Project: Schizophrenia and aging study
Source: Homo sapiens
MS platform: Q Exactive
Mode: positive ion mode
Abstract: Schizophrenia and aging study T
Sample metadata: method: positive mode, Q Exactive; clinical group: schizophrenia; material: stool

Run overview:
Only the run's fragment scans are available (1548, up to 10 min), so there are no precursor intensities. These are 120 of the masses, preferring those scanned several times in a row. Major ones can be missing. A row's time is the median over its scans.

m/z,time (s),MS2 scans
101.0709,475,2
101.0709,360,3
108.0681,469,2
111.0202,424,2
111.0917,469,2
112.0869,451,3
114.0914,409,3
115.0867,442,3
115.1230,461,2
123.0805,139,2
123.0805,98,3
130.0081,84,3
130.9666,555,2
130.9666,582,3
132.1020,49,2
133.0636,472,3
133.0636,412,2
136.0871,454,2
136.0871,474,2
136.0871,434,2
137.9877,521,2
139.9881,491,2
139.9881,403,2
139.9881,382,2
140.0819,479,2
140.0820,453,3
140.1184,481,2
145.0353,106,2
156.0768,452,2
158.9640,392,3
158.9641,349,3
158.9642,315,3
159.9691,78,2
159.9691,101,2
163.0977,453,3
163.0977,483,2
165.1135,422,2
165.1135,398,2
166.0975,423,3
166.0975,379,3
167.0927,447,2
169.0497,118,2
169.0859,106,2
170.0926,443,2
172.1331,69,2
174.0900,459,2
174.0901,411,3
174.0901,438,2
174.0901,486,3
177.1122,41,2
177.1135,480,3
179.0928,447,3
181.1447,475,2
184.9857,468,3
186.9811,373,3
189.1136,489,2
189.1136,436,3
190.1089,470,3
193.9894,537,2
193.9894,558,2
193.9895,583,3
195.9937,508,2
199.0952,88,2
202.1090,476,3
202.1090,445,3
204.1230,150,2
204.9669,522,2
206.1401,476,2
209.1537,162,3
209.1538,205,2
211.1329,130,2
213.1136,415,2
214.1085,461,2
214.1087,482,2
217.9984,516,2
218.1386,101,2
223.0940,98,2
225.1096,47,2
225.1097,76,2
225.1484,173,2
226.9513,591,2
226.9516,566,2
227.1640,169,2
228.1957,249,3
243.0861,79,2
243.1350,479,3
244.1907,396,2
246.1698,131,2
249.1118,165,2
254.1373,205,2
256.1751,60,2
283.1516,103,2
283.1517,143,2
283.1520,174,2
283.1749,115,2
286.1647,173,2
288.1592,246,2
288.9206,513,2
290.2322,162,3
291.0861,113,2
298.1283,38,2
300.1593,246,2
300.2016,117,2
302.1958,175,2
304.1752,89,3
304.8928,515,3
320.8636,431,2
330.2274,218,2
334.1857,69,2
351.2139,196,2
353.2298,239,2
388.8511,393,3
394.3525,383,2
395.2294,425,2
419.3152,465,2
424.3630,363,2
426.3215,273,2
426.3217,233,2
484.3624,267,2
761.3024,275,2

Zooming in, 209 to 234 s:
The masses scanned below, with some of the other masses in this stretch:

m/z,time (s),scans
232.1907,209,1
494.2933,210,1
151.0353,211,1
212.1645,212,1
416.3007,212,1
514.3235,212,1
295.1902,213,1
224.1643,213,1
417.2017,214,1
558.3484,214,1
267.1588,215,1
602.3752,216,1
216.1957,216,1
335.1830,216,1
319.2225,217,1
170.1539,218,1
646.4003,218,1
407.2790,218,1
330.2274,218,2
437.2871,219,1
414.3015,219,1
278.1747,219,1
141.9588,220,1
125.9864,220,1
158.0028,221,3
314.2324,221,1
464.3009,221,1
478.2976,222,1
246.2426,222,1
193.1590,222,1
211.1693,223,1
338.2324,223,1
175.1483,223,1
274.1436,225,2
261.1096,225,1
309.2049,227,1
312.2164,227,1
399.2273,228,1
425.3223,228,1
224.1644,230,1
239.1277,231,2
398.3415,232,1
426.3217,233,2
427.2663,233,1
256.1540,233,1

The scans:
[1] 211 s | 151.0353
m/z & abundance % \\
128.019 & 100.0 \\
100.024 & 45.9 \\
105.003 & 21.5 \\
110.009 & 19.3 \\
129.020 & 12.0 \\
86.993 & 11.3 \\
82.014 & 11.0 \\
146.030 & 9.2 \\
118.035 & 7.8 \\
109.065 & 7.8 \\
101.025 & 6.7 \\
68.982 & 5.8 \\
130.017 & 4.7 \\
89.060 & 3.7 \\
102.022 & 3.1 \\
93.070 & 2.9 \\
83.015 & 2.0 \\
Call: Reads as magnesium adduct ion (MgC5H7N2O2+). Confidence 0.79.

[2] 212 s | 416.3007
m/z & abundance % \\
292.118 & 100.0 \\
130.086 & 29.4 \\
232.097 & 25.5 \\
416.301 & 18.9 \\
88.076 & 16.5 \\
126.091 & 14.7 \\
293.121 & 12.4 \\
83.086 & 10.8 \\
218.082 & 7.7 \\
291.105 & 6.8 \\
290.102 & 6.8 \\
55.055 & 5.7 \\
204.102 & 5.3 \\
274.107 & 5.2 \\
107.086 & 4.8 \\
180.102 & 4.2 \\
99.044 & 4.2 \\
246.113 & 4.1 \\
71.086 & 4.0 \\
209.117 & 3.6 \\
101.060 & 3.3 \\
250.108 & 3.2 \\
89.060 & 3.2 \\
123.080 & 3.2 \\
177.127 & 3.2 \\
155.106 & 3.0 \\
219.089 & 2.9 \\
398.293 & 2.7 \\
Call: Low-mass fragments fit 130.086 C6H12NO2+, 126.091 C7H12NO+, 88.076 C4H10NO+, 83.086 C6H11+, 55.055 C4H7+.

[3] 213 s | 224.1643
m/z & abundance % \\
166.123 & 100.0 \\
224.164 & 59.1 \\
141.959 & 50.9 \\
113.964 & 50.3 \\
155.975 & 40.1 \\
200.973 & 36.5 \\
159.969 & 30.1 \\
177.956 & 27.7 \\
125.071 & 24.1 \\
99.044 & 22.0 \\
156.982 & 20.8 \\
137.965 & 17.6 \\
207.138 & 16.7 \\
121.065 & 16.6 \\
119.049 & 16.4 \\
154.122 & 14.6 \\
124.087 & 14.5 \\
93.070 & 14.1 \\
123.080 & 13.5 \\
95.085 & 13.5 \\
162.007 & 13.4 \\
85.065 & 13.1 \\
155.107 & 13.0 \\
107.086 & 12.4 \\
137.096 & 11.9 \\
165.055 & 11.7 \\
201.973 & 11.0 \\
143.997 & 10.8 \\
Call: Ion C13H22NO2+, likely [M+H]+ of C13H21NO2; structure open.

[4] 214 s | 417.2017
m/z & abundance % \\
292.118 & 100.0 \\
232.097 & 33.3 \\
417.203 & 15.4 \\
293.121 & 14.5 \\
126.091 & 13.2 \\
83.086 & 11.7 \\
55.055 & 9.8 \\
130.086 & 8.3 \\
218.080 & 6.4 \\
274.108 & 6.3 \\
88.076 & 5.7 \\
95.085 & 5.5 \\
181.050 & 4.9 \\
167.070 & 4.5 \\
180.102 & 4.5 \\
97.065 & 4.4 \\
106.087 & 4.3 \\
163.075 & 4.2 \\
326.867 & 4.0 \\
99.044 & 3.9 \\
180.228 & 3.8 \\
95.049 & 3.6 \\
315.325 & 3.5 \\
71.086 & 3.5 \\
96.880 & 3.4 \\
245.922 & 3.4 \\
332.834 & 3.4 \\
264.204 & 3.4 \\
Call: Tentative composition C22H29N2O6+. Another ion of the same compound would help confirm this. Confidence 0.73.
Annotated peaks: 55.055 C4H7+; 83.086 C6H11+; 88.076 C4H10NO+; 95.085 C7H11+; 97.065 C6H9O+; 106.087 C4H12NO2+; 126.091 C7H12NO+; 130.086 C6H12NO2+; 163.075 C10H11O2+; 167.070 C9H11O3+; 180.102 C10H14NO2+; 181.050 C9H9O4+; 218.080 C12H12NO3+ loss of C10H17NO3; 232.097 C13H14NO3+ loss of C9H15NO3; 274.108 C15H16NO4+ loss of C7H13NO2; 292.118 C15H18NO5+ loss of C7H11NO; 417.203 C22H29N2O6+ precursor

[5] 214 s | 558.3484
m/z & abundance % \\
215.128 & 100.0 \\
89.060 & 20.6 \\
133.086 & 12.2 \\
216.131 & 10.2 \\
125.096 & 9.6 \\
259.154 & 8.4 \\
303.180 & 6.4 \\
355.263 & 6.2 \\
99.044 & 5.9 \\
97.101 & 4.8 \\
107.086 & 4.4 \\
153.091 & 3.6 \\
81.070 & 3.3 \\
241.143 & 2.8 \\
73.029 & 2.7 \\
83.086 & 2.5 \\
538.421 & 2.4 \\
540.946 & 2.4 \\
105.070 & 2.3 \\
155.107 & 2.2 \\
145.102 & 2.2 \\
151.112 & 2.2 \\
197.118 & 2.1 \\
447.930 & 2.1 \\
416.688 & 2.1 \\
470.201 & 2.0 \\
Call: Ion C25H52NO12+, likely [M+NH4]+ of C25H48O12; structure open. Confidence 0.96.
Chance of each structure for C25H48O12 [M+NH4]+: O=C(O)CCCCCCCC(=O)OCCOCCOCCOCCOCCOCCOCCOCCO (in silico), p=0.13; O=C(CCCCCCCC(=O)OCCOCCOCCOCCO)OCCOCCOCCOCCO (in silico), p=0.09; something else, p=0.78
Annotated peaks: 89.060 C4H9O2+; 97.101 C7H13+; 99.044 C5H7O2+; 107.086 C8H11+; 125.096 C8H13O+; 133.086 C6H13O3+; 215.128 C11H19O4+; 259.154 C13H23O5+; 303.180 C15H27O6+

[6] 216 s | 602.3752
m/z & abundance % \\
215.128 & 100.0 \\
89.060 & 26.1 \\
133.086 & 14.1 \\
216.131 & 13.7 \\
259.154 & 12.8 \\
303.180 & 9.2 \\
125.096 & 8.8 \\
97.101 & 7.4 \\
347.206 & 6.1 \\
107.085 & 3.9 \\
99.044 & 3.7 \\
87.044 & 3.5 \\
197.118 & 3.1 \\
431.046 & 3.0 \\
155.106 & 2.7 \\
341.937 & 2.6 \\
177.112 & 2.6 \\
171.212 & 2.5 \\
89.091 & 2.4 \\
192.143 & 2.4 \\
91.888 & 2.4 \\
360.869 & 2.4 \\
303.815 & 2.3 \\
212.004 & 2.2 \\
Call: Ion C27H56NO13+, likely [M+NH4]+ of C27H52O13; structure open. Confidence 0.96.
Chance of each structure for C27H52O13 [M+NH4]+: O=C(O)CCCCCCCC(=O)OCCOCCOCCOCCOCCOCCOCCOCCOCCO (in silico), p=0.15; O=C(CCCCCCCC(=O)OCCOCCOCCOCCOCCO)OCCOCCOCCOCCO (in silico), p=0.07; something else, p=0.78
Annotated peaks: 89.060 C4H9O2+; 97.101 C7H13+; 125.096 C8H13O+; 133.086 C6H13O3+; 215.128 C11H19O4+; 259.154 C13H23O5+; 303.180 C15H27O6+

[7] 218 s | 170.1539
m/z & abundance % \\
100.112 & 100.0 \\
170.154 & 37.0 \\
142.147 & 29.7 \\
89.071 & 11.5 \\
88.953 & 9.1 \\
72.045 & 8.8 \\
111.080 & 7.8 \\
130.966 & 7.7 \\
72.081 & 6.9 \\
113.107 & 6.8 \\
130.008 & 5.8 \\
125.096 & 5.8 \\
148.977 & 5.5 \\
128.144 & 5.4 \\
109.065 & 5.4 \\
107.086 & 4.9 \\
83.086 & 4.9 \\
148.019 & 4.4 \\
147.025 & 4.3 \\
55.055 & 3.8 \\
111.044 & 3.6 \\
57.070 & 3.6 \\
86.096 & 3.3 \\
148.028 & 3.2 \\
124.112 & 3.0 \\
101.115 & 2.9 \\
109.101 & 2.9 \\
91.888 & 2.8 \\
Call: Ion formula C10H20NO+; adduct and structure open. Confidence 0.96.
Annotated peaks: 72.045 C3H6NO+ loss of C7H14; 72.081 C4H10N+ loss of C6H10O; 83.086 C6H11+ loss of C4H9NO; 100.112 C6H14N+ loss of C4H6O; 107.086 C8H11+; 111.080 C7H11O+ loss of C3H9N; 125.096 C8H13O+ loss of C2H7N; 128.144 C8H18N+ loss of C2H2O; 170.154 C10H20NO+ precursor

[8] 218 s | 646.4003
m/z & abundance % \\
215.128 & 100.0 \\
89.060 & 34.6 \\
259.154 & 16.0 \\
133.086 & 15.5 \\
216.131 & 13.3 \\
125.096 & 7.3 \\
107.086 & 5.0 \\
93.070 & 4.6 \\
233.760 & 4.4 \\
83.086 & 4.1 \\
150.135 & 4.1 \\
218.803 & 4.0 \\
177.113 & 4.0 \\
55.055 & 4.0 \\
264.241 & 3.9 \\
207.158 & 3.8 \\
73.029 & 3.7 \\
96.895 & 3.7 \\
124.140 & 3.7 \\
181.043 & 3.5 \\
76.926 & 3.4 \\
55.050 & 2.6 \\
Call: Ion C29H60NO14+, likely [M+NH4]+ of C29H56O14; structure open. Confidence 0.94.
Chance of each structure for C29H56O14 [M+NH4]+: O=C(O)CCCCCCCC(=O)OCCOCCOCCOCCOCCOCCOCCOCCOCCOCCO (in silico), p=0.16; something else, p=0.84
Annotated peaks: 83.086 C6H11+; 89.060 C4H9O2+; 93.070 C7H9+; 107.086 C8H11+; 125.096 C8H13O+; 133.086 C6H13O3+; 215.128 C11H19O4+; 259.154 C13H23O5+

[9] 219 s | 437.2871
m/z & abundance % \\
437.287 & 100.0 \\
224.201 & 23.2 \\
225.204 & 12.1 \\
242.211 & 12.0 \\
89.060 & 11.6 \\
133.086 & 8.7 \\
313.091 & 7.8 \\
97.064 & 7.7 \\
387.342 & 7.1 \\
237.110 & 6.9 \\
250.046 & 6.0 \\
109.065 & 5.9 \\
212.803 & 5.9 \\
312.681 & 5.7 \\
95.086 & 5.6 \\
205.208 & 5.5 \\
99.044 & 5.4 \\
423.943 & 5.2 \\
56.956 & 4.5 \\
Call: Low-mass fragments fit 133.086 C6H13O3+, 109.065 C7H9O+, 99.044 C5H7O2+, 97.064 C6H9O+, 95.086 C7H11+, 89.060 C4H9O2+.

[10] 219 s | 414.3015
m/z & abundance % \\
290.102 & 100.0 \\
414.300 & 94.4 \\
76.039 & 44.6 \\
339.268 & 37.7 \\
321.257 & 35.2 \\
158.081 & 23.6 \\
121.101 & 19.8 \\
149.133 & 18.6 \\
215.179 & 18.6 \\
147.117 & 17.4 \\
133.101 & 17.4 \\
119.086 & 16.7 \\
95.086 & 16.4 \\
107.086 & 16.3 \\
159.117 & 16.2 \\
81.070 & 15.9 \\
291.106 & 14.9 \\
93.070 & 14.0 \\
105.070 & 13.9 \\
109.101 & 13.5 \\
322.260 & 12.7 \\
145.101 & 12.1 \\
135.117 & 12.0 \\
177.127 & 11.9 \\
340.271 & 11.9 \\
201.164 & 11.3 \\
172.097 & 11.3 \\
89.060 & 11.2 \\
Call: Low-mass fragments fit 172.097 C8H14NO3+, 159.117 C12H15+, 158.081 C7H12NO3+, 149.133 C11H17+, 147.117 C11H15+, 145.101 C11H13+, 135.117 C10H15+, 133.101 C10H13+, 121.101 C9H13+, 119.086 C9H11+, 109.101 C8H13+, 107.086 C8H11+, 105.070 C8H9+, 95.086 C7H11+, 93.070 C7H9+, 89.060 C4H9O2+, 81.070 C6H9+, 76.039 C2H6NO2+.

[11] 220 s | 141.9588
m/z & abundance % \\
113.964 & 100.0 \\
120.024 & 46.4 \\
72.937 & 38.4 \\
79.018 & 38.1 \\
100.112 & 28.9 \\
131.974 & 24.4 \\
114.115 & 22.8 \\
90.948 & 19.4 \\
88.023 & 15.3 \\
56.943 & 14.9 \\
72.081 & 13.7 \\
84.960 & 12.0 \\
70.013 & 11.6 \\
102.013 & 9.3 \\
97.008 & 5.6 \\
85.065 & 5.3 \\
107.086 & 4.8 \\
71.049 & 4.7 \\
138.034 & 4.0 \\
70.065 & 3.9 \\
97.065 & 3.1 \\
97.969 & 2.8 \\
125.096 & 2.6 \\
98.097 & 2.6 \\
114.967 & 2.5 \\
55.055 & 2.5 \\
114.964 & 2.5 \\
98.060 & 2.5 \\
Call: Reads as iron adduct ion (FeC3H4NO2+). Confidence 0.97.

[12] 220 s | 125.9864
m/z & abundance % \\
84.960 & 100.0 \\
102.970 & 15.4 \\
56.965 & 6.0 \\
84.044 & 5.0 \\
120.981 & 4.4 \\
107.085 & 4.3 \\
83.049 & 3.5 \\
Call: Reads as calcium adduct ion (CaC3H4NO2+). Confidence 0.65.

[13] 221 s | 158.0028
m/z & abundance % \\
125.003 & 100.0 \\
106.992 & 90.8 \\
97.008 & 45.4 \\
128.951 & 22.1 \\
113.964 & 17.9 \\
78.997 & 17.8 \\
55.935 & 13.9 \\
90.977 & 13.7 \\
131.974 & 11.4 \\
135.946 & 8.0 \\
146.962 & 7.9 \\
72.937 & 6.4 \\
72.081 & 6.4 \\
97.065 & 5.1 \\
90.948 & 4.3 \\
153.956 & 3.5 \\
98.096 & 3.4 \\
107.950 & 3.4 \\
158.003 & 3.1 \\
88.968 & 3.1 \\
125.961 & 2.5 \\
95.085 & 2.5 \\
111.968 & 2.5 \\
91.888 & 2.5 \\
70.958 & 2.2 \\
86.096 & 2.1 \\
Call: Unknown.

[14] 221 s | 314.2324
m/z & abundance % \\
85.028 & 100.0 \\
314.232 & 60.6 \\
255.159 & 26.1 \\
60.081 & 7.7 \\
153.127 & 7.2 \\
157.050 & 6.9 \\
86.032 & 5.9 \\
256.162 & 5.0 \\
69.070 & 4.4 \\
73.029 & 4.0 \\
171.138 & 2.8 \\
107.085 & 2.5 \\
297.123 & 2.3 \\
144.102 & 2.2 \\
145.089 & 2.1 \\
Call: Fragments are those of a acylcarnitine. Mass fits CAR 10:1, C17H31NO4, as [M+H]+.
Annotated peaks: 60.081 C3H10N+; 69.070 C5H9+; 73.029 C3H5O2+; 85.028 C4H5O2+; 153.127 C10H17O+ loss of C7H15NO3; 157.050 C7H9O4+ loss of C10H23N; 255.159 C14H23O4+ loss of C3H9N; 314.232 C17H32NO4+ precursor

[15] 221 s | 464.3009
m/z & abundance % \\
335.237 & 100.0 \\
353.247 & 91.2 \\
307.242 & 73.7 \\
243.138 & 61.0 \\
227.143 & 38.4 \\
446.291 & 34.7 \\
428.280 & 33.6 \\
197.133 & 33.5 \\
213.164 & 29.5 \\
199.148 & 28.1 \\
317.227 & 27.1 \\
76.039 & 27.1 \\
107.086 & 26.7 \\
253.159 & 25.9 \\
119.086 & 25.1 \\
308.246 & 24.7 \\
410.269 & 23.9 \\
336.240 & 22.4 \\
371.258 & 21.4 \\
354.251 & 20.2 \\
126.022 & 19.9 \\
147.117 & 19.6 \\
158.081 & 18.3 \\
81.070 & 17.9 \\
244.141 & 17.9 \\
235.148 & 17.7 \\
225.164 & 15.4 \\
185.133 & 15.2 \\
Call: Ion C26H42NO6+, likely [M+H]+ of C26H41NO6; structure open. Confidence 0.93. Likely class: Steroids and steroid derivatives.
Chance of each structure for C26H41NO6 [M+H]+: CC(CCC(=O)NCC(=O)O)C1CCC2C3C(O)CC4CC(O)CCC4(C)C3CC(=O)C12C (in silico), p=0.10; something else, p=0.90
Annotated peaks: 76.039 C2H6NO2+; 81.070 C6H9+; 107.086 C8H11+; 119.086 C9H11+; 147.117 C11H15+; 158.081 C7H12NO3+; 185.133 C14H17+; 197.133 C15H17+; 199.148 C15H19+; 213.164 C16H21+; 225.164 C17H21+; 227.143 C16H19O+; 235.148 C18H19+; 243.138 C16H19O2+; 253.159 C18H21O+; 307.242 C23H31+; 317.227 C24H29+; 335.237 C24H31O+; 353.247 C24H33O2+; 371.258 C24H35O3+ loss of C2H7NO3; 410.269 C26H36NO3+ loss of 3 H2O; 428.280 C26H38NO4+ loss of 2 H2O; 446.291 C26H40NO5+ loss of H2O

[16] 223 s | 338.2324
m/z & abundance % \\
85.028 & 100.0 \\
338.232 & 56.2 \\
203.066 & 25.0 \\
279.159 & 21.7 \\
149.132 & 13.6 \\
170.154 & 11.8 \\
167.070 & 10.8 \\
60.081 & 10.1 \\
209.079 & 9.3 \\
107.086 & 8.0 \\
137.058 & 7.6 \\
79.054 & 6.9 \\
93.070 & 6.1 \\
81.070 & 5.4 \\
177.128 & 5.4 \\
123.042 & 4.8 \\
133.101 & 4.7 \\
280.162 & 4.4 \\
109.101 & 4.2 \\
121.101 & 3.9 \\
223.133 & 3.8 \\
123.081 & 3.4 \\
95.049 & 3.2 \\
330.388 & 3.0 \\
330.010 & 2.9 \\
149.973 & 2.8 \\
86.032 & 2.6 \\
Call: Lipid: CAR 12:3 (C19H31NO4, [M+H]+). The chain is known only by its carbons and double bonds.
Annotated peaks: 60.081 C3H10N+; 79.054 C6H7+; 81.070 C6H9+; 85.028 C4H5O2+; 93.070 C7H9+; 107.086 C8H11+; 109.101 C8H13+; 133.101 C10H13+; 149.132 C11H17+ loss of C8H15NO4; 167.070 C9H11O3+ loss of C10H21NO; 170.154 C10H20NO+ loss of C9H12O3; 177.128 C12H17O+ loss of C7H15NO3; 279.159 C16H23O4+ loss of C3H9N; 338.232 C19H32NO4+ precursor

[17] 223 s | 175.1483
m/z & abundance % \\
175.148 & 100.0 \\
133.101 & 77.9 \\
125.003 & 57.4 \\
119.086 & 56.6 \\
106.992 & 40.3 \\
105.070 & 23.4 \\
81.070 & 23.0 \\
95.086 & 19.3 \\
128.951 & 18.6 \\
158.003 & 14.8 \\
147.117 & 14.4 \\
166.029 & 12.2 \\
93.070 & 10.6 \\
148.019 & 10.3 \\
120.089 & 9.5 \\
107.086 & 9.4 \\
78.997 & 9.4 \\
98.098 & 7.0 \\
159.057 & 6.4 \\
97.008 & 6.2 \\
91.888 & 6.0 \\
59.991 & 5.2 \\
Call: Ion formula C13H19+; adduct and structure open. Confidence 1.00.
Annotated peaks: 81.070 C6H9+ loss of C7H10; 93.070 C7H9+ loss of C6H10; 95.086 C7H11+ loss of C6H8; 105.070 C8H9+ loss of C5H10; 107.086 C8H11+ loss of C5H8; 119.086 C9H11+ loss of C4H8; 133.101 C10H13+ loss of C3H6; 147.117 C11H15+ loss of C2H4; 175.148 C13H19+ precursor

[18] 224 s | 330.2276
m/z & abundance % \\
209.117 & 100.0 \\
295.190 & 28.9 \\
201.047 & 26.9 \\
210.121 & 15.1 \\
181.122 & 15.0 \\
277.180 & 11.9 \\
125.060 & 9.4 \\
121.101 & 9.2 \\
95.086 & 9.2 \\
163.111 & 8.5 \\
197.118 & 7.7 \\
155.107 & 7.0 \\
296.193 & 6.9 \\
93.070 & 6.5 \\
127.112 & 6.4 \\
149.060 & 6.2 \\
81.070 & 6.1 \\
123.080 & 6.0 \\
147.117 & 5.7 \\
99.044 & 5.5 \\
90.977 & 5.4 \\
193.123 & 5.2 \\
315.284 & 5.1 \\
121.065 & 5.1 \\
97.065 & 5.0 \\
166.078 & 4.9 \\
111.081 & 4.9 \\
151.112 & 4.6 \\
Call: Ion C17H32NO5+, likely [M+NH4]+ of C17H28O5; structure open. Much of the strong signal is not assigned to this ion.

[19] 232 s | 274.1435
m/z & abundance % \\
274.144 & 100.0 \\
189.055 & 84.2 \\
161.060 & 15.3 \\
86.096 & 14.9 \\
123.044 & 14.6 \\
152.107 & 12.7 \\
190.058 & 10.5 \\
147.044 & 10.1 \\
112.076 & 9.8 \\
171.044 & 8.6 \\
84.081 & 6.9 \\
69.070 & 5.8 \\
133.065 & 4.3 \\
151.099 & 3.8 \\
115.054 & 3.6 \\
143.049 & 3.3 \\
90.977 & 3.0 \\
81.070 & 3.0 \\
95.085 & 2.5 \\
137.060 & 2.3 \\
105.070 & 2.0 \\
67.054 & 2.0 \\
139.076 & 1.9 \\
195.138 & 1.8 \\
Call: [M+H]+ of C16H19NO3; best candidate, uncertain: O=C(C=CC=Cc1ccc(O)c(O)c1)N1CCCCC1. Confidence 0.66.
Chance of each structure for C16H19NO3 [M+H]+: O=C(C=CC=Cc1ccc(O)c(O)c1)N1CCCCC1, p=0.66; something else, p=0.34
Annotated peaks: 69.070 C5H9+; 84.081 C5H10N+ loss of C11H10O3; 86.096 C5H12N+ loss of C11H8O3; 112.076 C6H10NO+ loss of C10H10O2; 115.054 C9H7+ loss of C7H13NO3; 123.044 C7H7O2+ loss of C9H13NO; 133.065 C9H9O+ loss of C7H11NO2; 147.044 C9H7O2+ loss of C7H13NO; 152.107 C9H14NO+ loss of C7H6O2; 161.060 C10H9O2+ loss of C6H11NO; 171.044 C11H7O2+ loss of C5H13NO; 189.055 C11H9O3+ loss of C5H11N; 274.144 C16H20NO3+ precursor

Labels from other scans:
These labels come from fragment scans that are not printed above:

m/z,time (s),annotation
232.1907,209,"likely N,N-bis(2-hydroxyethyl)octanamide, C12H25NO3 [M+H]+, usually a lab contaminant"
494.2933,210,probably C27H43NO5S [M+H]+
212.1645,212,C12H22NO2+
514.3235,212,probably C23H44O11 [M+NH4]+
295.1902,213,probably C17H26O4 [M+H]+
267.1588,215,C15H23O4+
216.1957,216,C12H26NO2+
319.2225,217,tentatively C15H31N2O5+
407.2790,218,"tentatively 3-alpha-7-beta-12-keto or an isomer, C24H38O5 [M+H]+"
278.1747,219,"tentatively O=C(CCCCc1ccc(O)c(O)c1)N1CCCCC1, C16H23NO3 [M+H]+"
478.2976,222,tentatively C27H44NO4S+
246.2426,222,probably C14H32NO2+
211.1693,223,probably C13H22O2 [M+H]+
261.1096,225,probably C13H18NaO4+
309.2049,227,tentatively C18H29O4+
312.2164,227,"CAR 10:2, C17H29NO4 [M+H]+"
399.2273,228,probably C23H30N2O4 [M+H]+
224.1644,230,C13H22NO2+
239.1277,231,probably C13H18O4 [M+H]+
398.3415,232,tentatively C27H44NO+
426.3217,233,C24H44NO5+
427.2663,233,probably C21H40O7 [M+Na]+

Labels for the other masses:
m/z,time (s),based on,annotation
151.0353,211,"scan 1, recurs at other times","probably a magnesium adduct ion (perhaps background, or a peak's tail)"
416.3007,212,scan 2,no label
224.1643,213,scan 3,probably C13H21NO2 [M+H]+
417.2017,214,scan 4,tentatively C22H29N2O6+
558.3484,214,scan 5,probably C25H48O12 [M+NH4]+
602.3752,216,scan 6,probably C27H52O13 [M+NH4]+
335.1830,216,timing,probably [M+Na]+ of the molecule that gives 330.2274 (C17H28O5)
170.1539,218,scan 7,C10H20NO+
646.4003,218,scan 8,probably C29H56O14 [M+NH4]+
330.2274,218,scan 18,probably C17H28O5 [M+NH4]+ (the spectrum may be mixed)
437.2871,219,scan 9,no label
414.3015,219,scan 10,no label
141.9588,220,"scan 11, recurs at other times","probably an iron adduct ion (perhaps background, or a peak's tail)"
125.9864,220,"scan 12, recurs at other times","probably a calcium adduct ion (perhaps background, or a peak's tail)"
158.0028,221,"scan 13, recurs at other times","no label (perhaps background, or a peak's tail)"
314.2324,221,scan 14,"CAR 10:1, C17H31NO4 [M+H]+"
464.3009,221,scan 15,probably C26H41NO6 [M+H]+
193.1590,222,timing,probably [M+H-H2O]+ of the molecule that gives 211.1693 (C13H22O2)
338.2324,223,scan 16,"CAR 12:3, C19H31NO4 [M+H]+"
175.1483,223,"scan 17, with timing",probably [M+H-2H2O]+ of the molecule that gives 211.1693 (C13H22O2)
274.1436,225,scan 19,"tentatively O=C(C=CC=Cc1ccc(O)c(O)c1)N1CCCCC1, C16H19NO3 [M+H]+"
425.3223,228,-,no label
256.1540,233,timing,probably [M+NH4]+ of the molecule that gives 239.1277 (C13H18O4)

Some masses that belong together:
- At 218 s, 2 masses probably come from one molecule, C17H28O5: 330.2274 [M+NH4]+ and 335.1830 [M+Na]+.
- At 223 s, 3 masses probably come from one molecule, C13H22O2: 211.1693 [M+H]+, 193.1590 [M+H-H2O]+ and 175.1483 [M+H-2H2O]+.
- At 231 s, 2 masses probably come from one molecule, C13H18O4: 239.1277 [M+H]+ and 256.1540 [M+NH4]+.